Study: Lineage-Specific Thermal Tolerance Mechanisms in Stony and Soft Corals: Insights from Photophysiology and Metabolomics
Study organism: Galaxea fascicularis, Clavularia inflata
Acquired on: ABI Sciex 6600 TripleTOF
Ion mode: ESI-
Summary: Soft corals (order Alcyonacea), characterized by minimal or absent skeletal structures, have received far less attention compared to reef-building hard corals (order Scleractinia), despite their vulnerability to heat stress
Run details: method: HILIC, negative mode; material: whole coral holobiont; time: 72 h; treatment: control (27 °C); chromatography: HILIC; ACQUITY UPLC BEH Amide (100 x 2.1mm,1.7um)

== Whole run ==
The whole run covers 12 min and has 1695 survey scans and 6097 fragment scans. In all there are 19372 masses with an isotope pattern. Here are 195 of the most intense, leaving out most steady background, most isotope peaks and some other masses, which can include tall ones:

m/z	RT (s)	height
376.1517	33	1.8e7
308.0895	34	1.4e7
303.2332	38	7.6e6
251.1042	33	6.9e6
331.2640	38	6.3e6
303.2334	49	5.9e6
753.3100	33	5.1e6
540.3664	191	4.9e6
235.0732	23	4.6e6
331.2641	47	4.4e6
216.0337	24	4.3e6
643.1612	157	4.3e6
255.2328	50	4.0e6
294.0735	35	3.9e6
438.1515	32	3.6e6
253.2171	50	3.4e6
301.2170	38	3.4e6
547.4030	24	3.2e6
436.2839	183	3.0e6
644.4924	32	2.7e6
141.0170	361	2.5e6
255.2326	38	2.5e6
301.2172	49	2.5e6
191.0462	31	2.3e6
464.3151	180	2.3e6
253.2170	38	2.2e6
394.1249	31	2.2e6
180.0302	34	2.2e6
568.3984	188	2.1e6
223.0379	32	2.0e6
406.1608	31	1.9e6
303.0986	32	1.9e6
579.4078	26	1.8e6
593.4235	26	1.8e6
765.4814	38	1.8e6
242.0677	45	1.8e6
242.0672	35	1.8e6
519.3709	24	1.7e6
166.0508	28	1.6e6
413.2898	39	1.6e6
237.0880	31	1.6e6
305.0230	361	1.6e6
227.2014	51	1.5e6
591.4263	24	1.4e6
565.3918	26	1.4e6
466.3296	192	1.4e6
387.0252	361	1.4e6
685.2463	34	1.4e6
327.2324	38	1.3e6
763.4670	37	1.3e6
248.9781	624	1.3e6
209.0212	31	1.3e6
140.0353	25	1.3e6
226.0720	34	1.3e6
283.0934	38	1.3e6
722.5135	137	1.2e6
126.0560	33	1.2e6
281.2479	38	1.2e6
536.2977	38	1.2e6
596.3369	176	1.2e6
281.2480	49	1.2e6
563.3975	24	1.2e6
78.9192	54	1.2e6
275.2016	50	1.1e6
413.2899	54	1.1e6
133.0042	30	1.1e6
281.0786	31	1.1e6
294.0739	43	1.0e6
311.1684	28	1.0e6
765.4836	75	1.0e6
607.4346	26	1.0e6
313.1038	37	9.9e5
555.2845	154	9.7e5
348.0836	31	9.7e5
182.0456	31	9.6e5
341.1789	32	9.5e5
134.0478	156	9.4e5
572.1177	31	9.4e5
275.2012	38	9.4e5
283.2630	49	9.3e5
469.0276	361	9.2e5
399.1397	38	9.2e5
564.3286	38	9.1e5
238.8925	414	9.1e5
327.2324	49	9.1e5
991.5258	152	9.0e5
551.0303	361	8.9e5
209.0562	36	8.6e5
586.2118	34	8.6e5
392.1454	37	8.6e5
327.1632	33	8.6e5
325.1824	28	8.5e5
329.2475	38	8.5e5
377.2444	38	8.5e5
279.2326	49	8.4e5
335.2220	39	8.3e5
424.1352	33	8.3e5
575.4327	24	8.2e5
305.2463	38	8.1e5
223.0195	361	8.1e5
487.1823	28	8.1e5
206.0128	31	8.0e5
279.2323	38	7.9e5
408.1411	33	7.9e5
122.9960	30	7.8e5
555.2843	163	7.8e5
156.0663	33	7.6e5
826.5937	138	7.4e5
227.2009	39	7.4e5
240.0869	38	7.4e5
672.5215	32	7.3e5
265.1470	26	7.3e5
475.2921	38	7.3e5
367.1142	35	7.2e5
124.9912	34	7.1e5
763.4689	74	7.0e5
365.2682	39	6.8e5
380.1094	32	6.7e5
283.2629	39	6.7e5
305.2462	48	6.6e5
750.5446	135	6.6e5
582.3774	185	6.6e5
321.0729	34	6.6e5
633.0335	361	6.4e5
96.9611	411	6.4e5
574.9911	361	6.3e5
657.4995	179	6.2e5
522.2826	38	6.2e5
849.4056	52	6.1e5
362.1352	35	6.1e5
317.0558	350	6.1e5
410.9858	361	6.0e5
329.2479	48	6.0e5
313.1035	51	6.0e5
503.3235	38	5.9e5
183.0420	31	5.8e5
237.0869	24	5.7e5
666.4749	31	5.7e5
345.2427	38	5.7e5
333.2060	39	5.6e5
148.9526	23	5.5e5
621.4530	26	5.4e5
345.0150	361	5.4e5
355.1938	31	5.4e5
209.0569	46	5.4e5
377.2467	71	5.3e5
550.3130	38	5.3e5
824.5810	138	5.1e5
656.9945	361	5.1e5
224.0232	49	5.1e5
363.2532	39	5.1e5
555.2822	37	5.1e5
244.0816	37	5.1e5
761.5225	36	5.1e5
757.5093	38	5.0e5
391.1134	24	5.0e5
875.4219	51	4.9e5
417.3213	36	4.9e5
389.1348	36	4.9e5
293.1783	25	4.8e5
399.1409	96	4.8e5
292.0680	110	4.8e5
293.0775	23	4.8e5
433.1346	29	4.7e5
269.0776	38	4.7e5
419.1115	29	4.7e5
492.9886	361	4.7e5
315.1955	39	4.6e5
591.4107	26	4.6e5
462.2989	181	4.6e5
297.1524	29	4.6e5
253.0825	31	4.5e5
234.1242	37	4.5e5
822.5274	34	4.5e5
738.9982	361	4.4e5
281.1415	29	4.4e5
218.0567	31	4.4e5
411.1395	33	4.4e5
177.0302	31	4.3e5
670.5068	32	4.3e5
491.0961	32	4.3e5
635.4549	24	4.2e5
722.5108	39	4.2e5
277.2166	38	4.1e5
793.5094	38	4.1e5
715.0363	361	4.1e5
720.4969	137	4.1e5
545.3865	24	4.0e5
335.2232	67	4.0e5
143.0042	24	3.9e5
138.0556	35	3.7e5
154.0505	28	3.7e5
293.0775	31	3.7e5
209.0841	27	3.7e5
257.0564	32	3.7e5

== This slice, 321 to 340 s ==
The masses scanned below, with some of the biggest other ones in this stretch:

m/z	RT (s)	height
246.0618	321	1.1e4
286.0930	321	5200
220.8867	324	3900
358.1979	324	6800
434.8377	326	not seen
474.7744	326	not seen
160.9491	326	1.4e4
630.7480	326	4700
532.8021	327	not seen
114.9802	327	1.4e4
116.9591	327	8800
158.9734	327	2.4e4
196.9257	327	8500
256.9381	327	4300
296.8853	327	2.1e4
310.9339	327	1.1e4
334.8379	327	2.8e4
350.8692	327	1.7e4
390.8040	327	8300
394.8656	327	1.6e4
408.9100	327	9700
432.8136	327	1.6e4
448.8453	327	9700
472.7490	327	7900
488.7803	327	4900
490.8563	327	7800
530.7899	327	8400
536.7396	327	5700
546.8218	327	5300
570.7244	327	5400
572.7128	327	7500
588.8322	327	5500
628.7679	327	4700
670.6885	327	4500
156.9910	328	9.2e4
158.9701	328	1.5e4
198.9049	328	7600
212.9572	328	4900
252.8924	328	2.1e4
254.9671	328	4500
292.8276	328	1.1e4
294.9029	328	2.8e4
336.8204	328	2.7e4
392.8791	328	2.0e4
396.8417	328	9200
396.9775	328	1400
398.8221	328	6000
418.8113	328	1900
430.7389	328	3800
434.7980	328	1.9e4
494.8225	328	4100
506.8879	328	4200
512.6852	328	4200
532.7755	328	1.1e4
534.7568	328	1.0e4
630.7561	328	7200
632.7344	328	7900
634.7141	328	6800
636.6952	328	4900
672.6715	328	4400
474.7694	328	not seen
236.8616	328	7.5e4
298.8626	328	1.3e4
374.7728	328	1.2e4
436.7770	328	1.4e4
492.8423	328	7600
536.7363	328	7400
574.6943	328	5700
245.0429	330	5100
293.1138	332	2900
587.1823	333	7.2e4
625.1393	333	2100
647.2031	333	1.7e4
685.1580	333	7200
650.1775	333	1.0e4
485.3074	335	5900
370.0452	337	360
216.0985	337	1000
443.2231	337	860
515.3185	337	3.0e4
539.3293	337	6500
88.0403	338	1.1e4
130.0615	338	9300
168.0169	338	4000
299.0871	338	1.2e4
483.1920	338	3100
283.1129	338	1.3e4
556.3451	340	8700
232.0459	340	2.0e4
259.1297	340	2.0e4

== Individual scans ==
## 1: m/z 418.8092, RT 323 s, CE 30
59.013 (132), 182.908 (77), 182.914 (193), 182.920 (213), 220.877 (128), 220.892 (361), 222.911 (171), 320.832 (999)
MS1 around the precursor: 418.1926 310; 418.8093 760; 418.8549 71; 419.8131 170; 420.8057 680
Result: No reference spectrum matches. Formula: undetermined. Neutral losses: H3PO4 to 320.832. Fragments with one fitting formula: 59.013 C2H3O2-.

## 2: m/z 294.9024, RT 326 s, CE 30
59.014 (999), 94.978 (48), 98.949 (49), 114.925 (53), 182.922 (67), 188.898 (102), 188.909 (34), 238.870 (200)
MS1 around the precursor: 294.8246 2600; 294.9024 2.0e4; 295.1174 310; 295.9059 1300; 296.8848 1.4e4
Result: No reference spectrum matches. Tentative formulas, best first: C8H5BrClO5-, score 0.10. Fragments with one fitting formula: 59.014 C2H3O2-.

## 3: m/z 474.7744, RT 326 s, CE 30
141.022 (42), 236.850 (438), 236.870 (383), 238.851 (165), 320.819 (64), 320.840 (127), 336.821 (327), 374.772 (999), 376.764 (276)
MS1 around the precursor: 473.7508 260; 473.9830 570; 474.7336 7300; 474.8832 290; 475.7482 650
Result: Reads as inorganic or metal-containing ion. A better scan would help confirm this. (p = 0.78)

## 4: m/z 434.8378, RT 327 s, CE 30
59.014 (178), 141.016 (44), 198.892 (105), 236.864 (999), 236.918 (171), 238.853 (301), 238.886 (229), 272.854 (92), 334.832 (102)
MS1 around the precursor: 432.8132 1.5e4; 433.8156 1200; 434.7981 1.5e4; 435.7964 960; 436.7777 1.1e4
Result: Reads as inorganic or metal-containing ion. (p = 0.80)

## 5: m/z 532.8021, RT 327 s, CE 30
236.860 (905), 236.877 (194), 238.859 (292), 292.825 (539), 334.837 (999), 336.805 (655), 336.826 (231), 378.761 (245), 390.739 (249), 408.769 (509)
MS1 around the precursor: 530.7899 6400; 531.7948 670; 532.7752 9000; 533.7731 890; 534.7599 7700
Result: Reads as inorganic or metal-containing ion. (p = 0.80)

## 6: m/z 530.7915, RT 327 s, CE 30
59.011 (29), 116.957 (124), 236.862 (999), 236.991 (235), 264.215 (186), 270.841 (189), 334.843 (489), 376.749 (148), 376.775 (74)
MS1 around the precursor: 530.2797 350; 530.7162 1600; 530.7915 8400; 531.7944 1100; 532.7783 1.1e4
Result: Reads as inorganic or metal-containing ion. (p = 0.80)

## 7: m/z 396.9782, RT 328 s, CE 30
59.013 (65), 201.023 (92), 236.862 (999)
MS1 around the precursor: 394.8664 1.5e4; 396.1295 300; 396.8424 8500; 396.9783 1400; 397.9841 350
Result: Reads as inorganic or metal-containing ion. (p = 0.80) The spectrum may be mixed.

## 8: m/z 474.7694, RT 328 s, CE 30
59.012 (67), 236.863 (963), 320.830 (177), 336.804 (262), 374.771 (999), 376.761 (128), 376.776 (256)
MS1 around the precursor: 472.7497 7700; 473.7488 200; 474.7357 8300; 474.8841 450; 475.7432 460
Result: Reads as inorganic or metal-containing ion. (p = 0.80)

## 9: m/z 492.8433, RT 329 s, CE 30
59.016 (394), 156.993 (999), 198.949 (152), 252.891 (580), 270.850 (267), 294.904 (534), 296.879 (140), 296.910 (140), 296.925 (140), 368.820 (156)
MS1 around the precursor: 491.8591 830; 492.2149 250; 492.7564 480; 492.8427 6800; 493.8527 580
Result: Reads as inorganic or metal-containing ion. (p = 0.80)

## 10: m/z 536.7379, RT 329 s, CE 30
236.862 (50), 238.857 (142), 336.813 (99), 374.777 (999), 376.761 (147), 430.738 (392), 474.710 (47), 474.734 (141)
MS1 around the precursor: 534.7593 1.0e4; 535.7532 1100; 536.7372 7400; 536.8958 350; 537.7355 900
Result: Reads as inorganic or metal-containing ion. A better scan would help confirm this. (p = 0.77)

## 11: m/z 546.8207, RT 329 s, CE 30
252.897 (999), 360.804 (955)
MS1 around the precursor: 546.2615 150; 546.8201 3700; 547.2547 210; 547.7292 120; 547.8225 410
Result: Reads as inorganic or metal-containing ion. A better scan would help confirm this. (p = 0.78)

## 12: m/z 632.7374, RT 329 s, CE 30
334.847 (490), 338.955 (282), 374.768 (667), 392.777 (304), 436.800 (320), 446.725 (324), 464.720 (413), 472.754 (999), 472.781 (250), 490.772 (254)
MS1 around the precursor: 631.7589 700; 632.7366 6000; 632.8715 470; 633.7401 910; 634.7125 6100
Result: Reads as inorganic or metal-containing ion. A better scan would help confirm this. (p = 0.78)

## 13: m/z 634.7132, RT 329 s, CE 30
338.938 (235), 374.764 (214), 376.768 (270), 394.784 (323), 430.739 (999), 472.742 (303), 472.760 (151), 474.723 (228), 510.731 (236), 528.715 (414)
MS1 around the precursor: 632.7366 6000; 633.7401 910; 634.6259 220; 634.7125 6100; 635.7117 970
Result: Reads as inorganic or metal-containing ion. A better scan would help confirm this. (p = 0.78)

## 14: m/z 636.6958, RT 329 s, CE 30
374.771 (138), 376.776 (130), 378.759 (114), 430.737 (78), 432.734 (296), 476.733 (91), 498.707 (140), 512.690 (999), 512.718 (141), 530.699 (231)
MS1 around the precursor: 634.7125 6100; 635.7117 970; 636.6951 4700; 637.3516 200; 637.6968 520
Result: Reads as inorganic or metal-containing ion. A better scan would help confirm this. (p = 0.78)

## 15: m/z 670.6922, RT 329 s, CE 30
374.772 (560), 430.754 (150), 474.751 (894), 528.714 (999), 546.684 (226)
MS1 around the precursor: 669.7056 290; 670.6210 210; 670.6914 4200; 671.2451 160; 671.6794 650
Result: Reads as inorganic or metal-containing ion. (p = 0.80)

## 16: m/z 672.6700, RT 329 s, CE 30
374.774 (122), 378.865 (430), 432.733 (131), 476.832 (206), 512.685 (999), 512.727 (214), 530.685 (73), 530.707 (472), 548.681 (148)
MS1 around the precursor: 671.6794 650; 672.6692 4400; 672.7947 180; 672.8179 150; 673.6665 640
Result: Reads as inorganic or metal-containing ion. (p = 0.80)

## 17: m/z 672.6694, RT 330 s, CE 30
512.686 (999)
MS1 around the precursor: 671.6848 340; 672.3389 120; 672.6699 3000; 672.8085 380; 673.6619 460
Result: Reads as inorganic or metal-containing ion. A better scan would help confirm this. (p = 0.78)

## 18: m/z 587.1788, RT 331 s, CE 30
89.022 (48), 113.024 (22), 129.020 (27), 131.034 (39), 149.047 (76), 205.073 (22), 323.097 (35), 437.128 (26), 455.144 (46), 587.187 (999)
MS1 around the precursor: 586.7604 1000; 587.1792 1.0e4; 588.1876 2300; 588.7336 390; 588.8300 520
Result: Ion C22H35O18-, likely [M-H]- of C22H36O18; structure open. (p = 0.84). Class: Organooxygen compounds.
Assigned peaks:
- 113.024 C5H5O3-
- 129.020 C5H5O4-
- 131.034 C5H7O4-
- 149.047 C5H9O5-
- 205.073 C8H13O6-
- 323.097 C12H19O10-
- 437.128 C17H25O13-
- 455.144 C17H27O14-
- 587.187 C22H35O18- precursor

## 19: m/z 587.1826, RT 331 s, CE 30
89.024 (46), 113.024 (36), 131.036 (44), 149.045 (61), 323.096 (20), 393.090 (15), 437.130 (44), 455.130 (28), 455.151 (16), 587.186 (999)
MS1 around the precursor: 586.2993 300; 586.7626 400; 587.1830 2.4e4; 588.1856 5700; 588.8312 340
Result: Ion C22H35O18-, likely [M-H]- of C22H36O18; structure open. (p = 0.84).
Assigned peaks:
- 89.024 C3H5O3-
- 113.024 C5H5O3-
- 131.036 C5H7O4-
- 149.045 C5H9O5-
- 323.096 C12H19O10-
- 393.090 C11H21O15-
- 437.130 C17H25O13-
- 455.130 C13H27O17-
- 455.151 C21H27O11-
- 587.186 C22H35O18- precursor

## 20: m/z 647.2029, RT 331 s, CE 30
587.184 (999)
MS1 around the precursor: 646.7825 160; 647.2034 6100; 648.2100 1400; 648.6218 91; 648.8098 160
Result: Comes out with scan 18, and the two masses fit one molecule, C22H36O18, as [M-H]- there and [M+CH3COO]- here. That would make the ion C24H39O20-.
Assigned peaks:
- 587.184 C22H35O18- (C2H4O2 lost)

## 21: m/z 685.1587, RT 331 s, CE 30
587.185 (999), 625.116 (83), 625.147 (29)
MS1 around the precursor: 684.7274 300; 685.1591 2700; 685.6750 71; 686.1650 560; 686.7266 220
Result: Best ion formula, uncertain: C29H33O19-. This ion alone may not settle the call. Much of the strong signal is not assigned to this ion.

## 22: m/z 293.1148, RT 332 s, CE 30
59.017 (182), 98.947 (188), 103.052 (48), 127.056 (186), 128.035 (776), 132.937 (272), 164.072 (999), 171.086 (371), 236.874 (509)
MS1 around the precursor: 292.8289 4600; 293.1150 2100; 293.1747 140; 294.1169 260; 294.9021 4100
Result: Tentatively Glutamylphenylalanine, NC(CCC(=O)NC(Cc1ccccc1)C(=O)O)C(=O)O or a related isomer (C14H18N2O5, [M-H]-). (p = 0.63) The spectrum may be mixed.
Chance of each structure for C14H18N2O5 [M-H]-:
- 0.45 Glutamylphenylalanine, NC(CCC(=O)NC(Cc1ccccc1)C(=O)O)C(=O)O
- 0.03 4-amino-4-[(1-carboxy-2-phenylethyl)carbamoyl]butanoic acid, NC(CCC(=O)O)C(=O)NC(Cc1ccccc1)C(=O)O
- 0.52 none of these
Assigned peaks:
- 103.052 C3H7N2O2-
- 127.056 C10H7-
- 128.035 C5H6NO3-
- 164.072 C9H10NO2-

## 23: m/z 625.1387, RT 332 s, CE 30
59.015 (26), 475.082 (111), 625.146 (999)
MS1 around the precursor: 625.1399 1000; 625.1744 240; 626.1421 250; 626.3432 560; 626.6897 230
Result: Best ion formula, uncertain: C27H29O17-. A better scan would help confirm this. (p = 0.87).
Chance of each structure for C27H30O17 [M-H]-:
- 0.12 6-Hydroxykaempferol 3,6-diglucoside, O=c1c(OC2OC(CO)C(O)C(O)C2O)c(-c2ccc(O)cc2)oc2cc(O)c(OC3OC(CO)C(O)C(O)C3O)c(O)c12
- 0.04 Linocinamarin, O=c1c(OC2OC(CO)C(O)C(O)C2O)c(-c2ccc(O)cc2)oc2c(OC3OC(CO)C(O)C(O)C3O)c(O)cc(O)c12
- 0.03 O=c1c(OC2OC(CO)C(O)C(O)C2O)c(-c2ccc(OC3OC(O)C(O)C(O)C3CO)c(O)c2)oc2cc(O)cc(O)c12
- 0.03 O=c1cc(-c2ccc(O)cc2)oc2c(OC3OC(CO)C(O)C(O)C3O)c(O)c(OC3(CO)OCC(O)C(O)C3O)c(O)c12
- 0.78 none of these
Assigned peaks:
- 59.015 C2H3O2-
- 475.082 C22H19O12-
- 625.146 C27H29O17- precursor

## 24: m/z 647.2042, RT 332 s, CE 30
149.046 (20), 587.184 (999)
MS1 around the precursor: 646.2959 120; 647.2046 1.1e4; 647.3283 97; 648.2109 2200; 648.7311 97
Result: Comes out with scan 18, and the two masses fit one molecule, C22H36O18, as [M-H]- there and [M+CH3COO]- here. That would make the ion C24H39O20-.
Assigned peaks:
- 587.184 C22H35O18- (C2H4O2 lost)

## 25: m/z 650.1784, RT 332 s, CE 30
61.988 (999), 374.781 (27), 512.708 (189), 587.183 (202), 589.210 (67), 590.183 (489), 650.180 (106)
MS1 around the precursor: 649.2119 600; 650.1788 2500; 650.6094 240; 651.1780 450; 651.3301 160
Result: Elutes with scan 18, and together they fit one molecule, C22H36O18, as [M-H]- there and [M+NO3]- here. From this scan alone: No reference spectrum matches. Tentative formulas, best first: C21H37N3O18P-, score 0.09.

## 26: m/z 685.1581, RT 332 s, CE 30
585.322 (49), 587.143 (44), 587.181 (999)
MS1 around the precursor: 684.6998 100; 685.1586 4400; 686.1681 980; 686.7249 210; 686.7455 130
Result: Best ion formula, uncertain: C29H33O19-. This ion alone may not settle the call. Much of the strong signal is not assigned to this ion.

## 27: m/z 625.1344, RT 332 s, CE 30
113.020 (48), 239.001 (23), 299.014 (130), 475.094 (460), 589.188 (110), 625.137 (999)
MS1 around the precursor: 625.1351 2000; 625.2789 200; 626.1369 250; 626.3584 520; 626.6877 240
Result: Best ion formula, uncertain: C27H29O17-. A better scan would help confirm this. (p = 0.86).
Chance of each structure for C27H30O17 [M-H]-:
- 0.12 6-Hydroxykaempferol 3,6-diglucoside, O=c1c(OC2OC(CO)C(O)C(O)C2O)c(-c2ccc(O)cc2)oc2cc(O)c(OC3OC(CO)C(O)C(O)C3O)c(O)c12
- 0.04 Linocinamarin, O=c1c(OC2OC(CO)C(O)C(O)C2O)c(-c2ccc(O)cc2)oc2c(OC3OC(CO)C(O)C(O)C3O)c(O)cc(O)c12
- 0.03 O=c1c(OC2OC(CO)C(O)C(O)C2O)c(-c2ccc(OC3OC(O)C(O)C(O)C3CO)c(O)c2)oc2cc(O)cc(O)c12
- 0.03 O=c1cc(-c2ccc(O)cc2)oc2c(OC3OC(CO)C(O)C(O)C3O)c(O)c(OC3(CO)OCC(O)C(O)C3O)c(O)c12
- 0.78 none of these
Assigned peaks:
- 475.094 C15H23O17-
- 625.137 C27H29O17- precursor

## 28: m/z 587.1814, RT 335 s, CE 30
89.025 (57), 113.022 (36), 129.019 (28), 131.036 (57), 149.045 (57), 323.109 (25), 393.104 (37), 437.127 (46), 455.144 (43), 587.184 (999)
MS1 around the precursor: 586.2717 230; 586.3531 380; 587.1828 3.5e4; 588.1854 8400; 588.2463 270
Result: Ion C22H35O18-, likely [M-H]- of C22H36O18; structure open. (p = 0.82). Class: Organooxygen compounds.
Assigned peaks:
- 89.025 C3H5O3-
- 129.019 C5H5O4-
- 131.036 C5H7O4-
- 149.045 C5H9O5-
- 393.104 C15H21O12-
- 437.127 C17H25O13-
- 455.144 C17H27O14-
- 587.184 C22H35O18- precursor

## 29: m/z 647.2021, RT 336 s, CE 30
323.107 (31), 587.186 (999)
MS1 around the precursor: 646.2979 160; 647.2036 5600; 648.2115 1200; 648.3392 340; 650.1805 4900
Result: Comes out with scan 18, and together they fit one molecule, C22H36O18, as [M-H]- there and [M+CH3COO]- here. The ion is then C24H39O20-.
Assigned peaks:
- 587.186 C22H35O18- (C2H4O2 lost)

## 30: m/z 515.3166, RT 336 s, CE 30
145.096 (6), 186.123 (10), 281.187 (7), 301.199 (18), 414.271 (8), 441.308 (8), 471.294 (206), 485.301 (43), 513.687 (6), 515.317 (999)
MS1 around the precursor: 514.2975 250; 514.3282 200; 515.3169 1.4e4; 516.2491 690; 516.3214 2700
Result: Best ion formula, uncertain: C23H43N6O7-. (p = 0.61).
Assigned peaks:
- 471.294 C21H39N6O6- (C2H4O lost)
- 515.317 C23H43N6O7- precursor

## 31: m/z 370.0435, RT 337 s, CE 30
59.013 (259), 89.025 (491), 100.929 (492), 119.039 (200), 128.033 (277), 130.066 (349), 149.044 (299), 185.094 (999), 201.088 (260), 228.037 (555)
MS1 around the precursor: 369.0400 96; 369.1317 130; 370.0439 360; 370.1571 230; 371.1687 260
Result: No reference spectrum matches. Formula: undetermined. Fragments with one fitting formula: 59.013 C2H3O2-. The spectrum may be mixed.

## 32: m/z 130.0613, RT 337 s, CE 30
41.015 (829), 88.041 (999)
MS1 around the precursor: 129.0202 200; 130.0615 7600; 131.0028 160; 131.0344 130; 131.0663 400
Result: Composition C4H8N3O2-; not identified further. (p = 0.98). Class: Carboxylic acids and derivatives.
Assigned peaks:
- 88.041 C3H6NO2- (CH2N2 lost)

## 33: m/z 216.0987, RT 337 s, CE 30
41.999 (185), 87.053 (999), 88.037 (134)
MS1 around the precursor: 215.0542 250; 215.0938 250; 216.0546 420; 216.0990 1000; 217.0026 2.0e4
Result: Best ion formula, uncertain: C8H14N3O4-.

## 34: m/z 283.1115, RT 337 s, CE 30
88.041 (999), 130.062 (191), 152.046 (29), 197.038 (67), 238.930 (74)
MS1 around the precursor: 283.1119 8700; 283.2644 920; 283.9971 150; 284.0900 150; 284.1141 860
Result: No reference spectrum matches. Tentative formulas, best first: C13H19N2O3S-, score 0.52. Top candidate: [M-H]- of C13H20N2O3S. Assuming C13H19N2O3S-: assigned ions: 197.038 C8H9N2O2S-, 88.041 C3H6NO2-.

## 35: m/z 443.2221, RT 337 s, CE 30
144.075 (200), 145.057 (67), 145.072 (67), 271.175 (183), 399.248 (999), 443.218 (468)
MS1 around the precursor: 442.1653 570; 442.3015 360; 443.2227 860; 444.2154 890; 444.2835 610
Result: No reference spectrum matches. Formula: undetermined.

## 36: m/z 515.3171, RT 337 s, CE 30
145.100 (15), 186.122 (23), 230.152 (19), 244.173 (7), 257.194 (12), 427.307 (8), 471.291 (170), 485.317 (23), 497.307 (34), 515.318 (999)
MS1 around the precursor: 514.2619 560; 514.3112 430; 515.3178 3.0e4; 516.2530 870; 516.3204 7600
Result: Best ion formula, uncertain: C23H43N6O7-. (p = 0.61).
Assigned peaks:
- 145.100 C11H13-
- 244.173 C16H22NO-
- 427.307 C20H39N6O4- (C3H4O3 lost)
- 471.291 C21H39N6O6- (C2H4O lost)
- 497.307 C23H41N6O6- (H2O lost)
- 515.318 C23H43N6O7- precursor

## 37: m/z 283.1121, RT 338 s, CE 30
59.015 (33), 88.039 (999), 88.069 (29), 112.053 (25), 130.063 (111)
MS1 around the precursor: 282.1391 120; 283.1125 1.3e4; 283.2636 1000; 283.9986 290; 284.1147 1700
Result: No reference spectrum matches. Tentative formulas, best first: C13H19N2O3S-, score 0.19. Fragments with one fitting formula: 88.039 C3H6NO2-.

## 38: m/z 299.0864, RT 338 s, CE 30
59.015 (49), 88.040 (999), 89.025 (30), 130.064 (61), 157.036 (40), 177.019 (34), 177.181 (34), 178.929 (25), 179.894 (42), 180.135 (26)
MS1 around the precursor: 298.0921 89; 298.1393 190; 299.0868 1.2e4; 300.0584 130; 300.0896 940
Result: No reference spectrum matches. Tentative formulas, best first: C12H15N2O7-, score 0.66. Top candidate: [M-H]- of C12H16N2O7. Assuming C12H15N2O7-: assigned product ions: 88.040 C3H6NO2-, 59.015 C2H3O2-.

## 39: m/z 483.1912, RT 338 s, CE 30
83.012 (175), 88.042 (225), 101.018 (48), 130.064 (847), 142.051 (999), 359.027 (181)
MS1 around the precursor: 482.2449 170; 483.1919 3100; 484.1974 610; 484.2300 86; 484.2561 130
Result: Best ion formula, uncertain: C18H27N8O8-. This ion alone may not settle the call. (p = 0.55).
Assigned peaks:
- 130.064 C9H8N-
- 142.051 C6H8NO3-

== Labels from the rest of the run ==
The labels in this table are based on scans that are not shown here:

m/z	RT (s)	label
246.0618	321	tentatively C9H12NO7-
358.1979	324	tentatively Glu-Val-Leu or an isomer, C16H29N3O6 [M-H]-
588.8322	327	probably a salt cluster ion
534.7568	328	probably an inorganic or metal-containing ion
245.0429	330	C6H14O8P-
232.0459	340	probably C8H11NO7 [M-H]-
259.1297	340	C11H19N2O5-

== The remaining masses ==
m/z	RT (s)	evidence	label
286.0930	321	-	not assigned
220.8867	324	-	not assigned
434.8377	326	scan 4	probably an inorganic or metal-containing ion (not in the survey scan, so doubtful)
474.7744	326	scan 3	probably an inorganic or metal-containing ion (not in the survey scan, so doubtful)
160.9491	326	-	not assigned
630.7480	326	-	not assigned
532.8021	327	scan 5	probably an inorganic or metal-containing ion (not in the survey scan, so doubtful)
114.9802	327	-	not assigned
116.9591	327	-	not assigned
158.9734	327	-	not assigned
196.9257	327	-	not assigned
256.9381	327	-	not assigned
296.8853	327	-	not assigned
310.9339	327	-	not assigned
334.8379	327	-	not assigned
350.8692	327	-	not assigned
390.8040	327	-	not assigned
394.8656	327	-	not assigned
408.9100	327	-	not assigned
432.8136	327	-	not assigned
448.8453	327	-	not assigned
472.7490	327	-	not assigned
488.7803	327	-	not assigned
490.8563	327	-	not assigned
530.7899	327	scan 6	probably an inorganic or metal-containing ion
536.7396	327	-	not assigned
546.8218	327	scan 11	probably an inorganic or metal-containing ion
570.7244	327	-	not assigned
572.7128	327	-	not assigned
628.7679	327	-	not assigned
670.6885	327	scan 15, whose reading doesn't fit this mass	not assigned
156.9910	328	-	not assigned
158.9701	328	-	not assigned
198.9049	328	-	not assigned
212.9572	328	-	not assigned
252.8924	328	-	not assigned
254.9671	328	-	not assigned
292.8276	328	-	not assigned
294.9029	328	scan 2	not assigned
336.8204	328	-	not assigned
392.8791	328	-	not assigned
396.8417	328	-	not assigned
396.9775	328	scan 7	probably an inorganic or metal-containing ion
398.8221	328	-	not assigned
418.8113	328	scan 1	not assigned
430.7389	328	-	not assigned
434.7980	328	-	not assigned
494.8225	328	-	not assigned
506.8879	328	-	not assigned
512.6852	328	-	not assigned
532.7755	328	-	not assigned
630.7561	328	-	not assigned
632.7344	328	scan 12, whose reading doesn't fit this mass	not assigned
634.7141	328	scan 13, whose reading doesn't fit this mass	not assigned
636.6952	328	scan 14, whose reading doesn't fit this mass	not assigned
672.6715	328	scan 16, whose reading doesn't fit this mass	not assigned
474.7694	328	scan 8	probably an inorganic or metal-containing ion (not in the survey scan, so doubtful)
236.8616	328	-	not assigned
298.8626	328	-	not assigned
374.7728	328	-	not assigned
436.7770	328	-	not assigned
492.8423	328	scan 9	probably an inorganic or metal-containing ion
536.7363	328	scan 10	probably an inorganic or metal-containing ion
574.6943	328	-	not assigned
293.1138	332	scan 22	tentatively Glutamylphenylalanine or an isomer, C14H18N2O5 [M-H]- (the spectrum may be mixed)
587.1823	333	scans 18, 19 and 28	probably C22H36O18 [M-H]-
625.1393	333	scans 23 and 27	tentatively C27H29O17-
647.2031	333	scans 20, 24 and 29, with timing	probably [M+CH3COO]- of the molecule that gives 587.1823 (C22H36O18)
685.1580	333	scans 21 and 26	tentatively C29H33O19- (the spectrum may be mixed)
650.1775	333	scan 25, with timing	probably [M+NO3]- of the molecule that gives 587.1823 (C22H36O18)
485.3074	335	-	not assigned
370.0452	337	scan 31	not assigned
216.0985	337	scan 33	tentatively C8H14N3O4-
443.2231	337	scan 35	not assigned
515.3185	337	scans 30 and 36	tentatively C23H43N6O7-
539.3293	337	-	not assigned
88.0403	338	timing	probably an in-source fragment of the molecule that gives 130.0615 (C4H8N3O2-)
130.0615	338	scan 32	C4H8N3O2-
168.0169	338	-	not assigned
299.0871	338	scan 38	not assigned
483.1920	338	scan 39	tentatively C18H27N8O8-
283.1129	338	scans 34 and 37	not assigned
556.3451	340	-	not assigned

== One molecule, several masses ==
- At 333 s, 3 masses probably come from one molecule, C22H36O18: 587.1823 [M-H]-, 647.2031 [M+CH3COO]- and 650.1775 [M+NO3]-.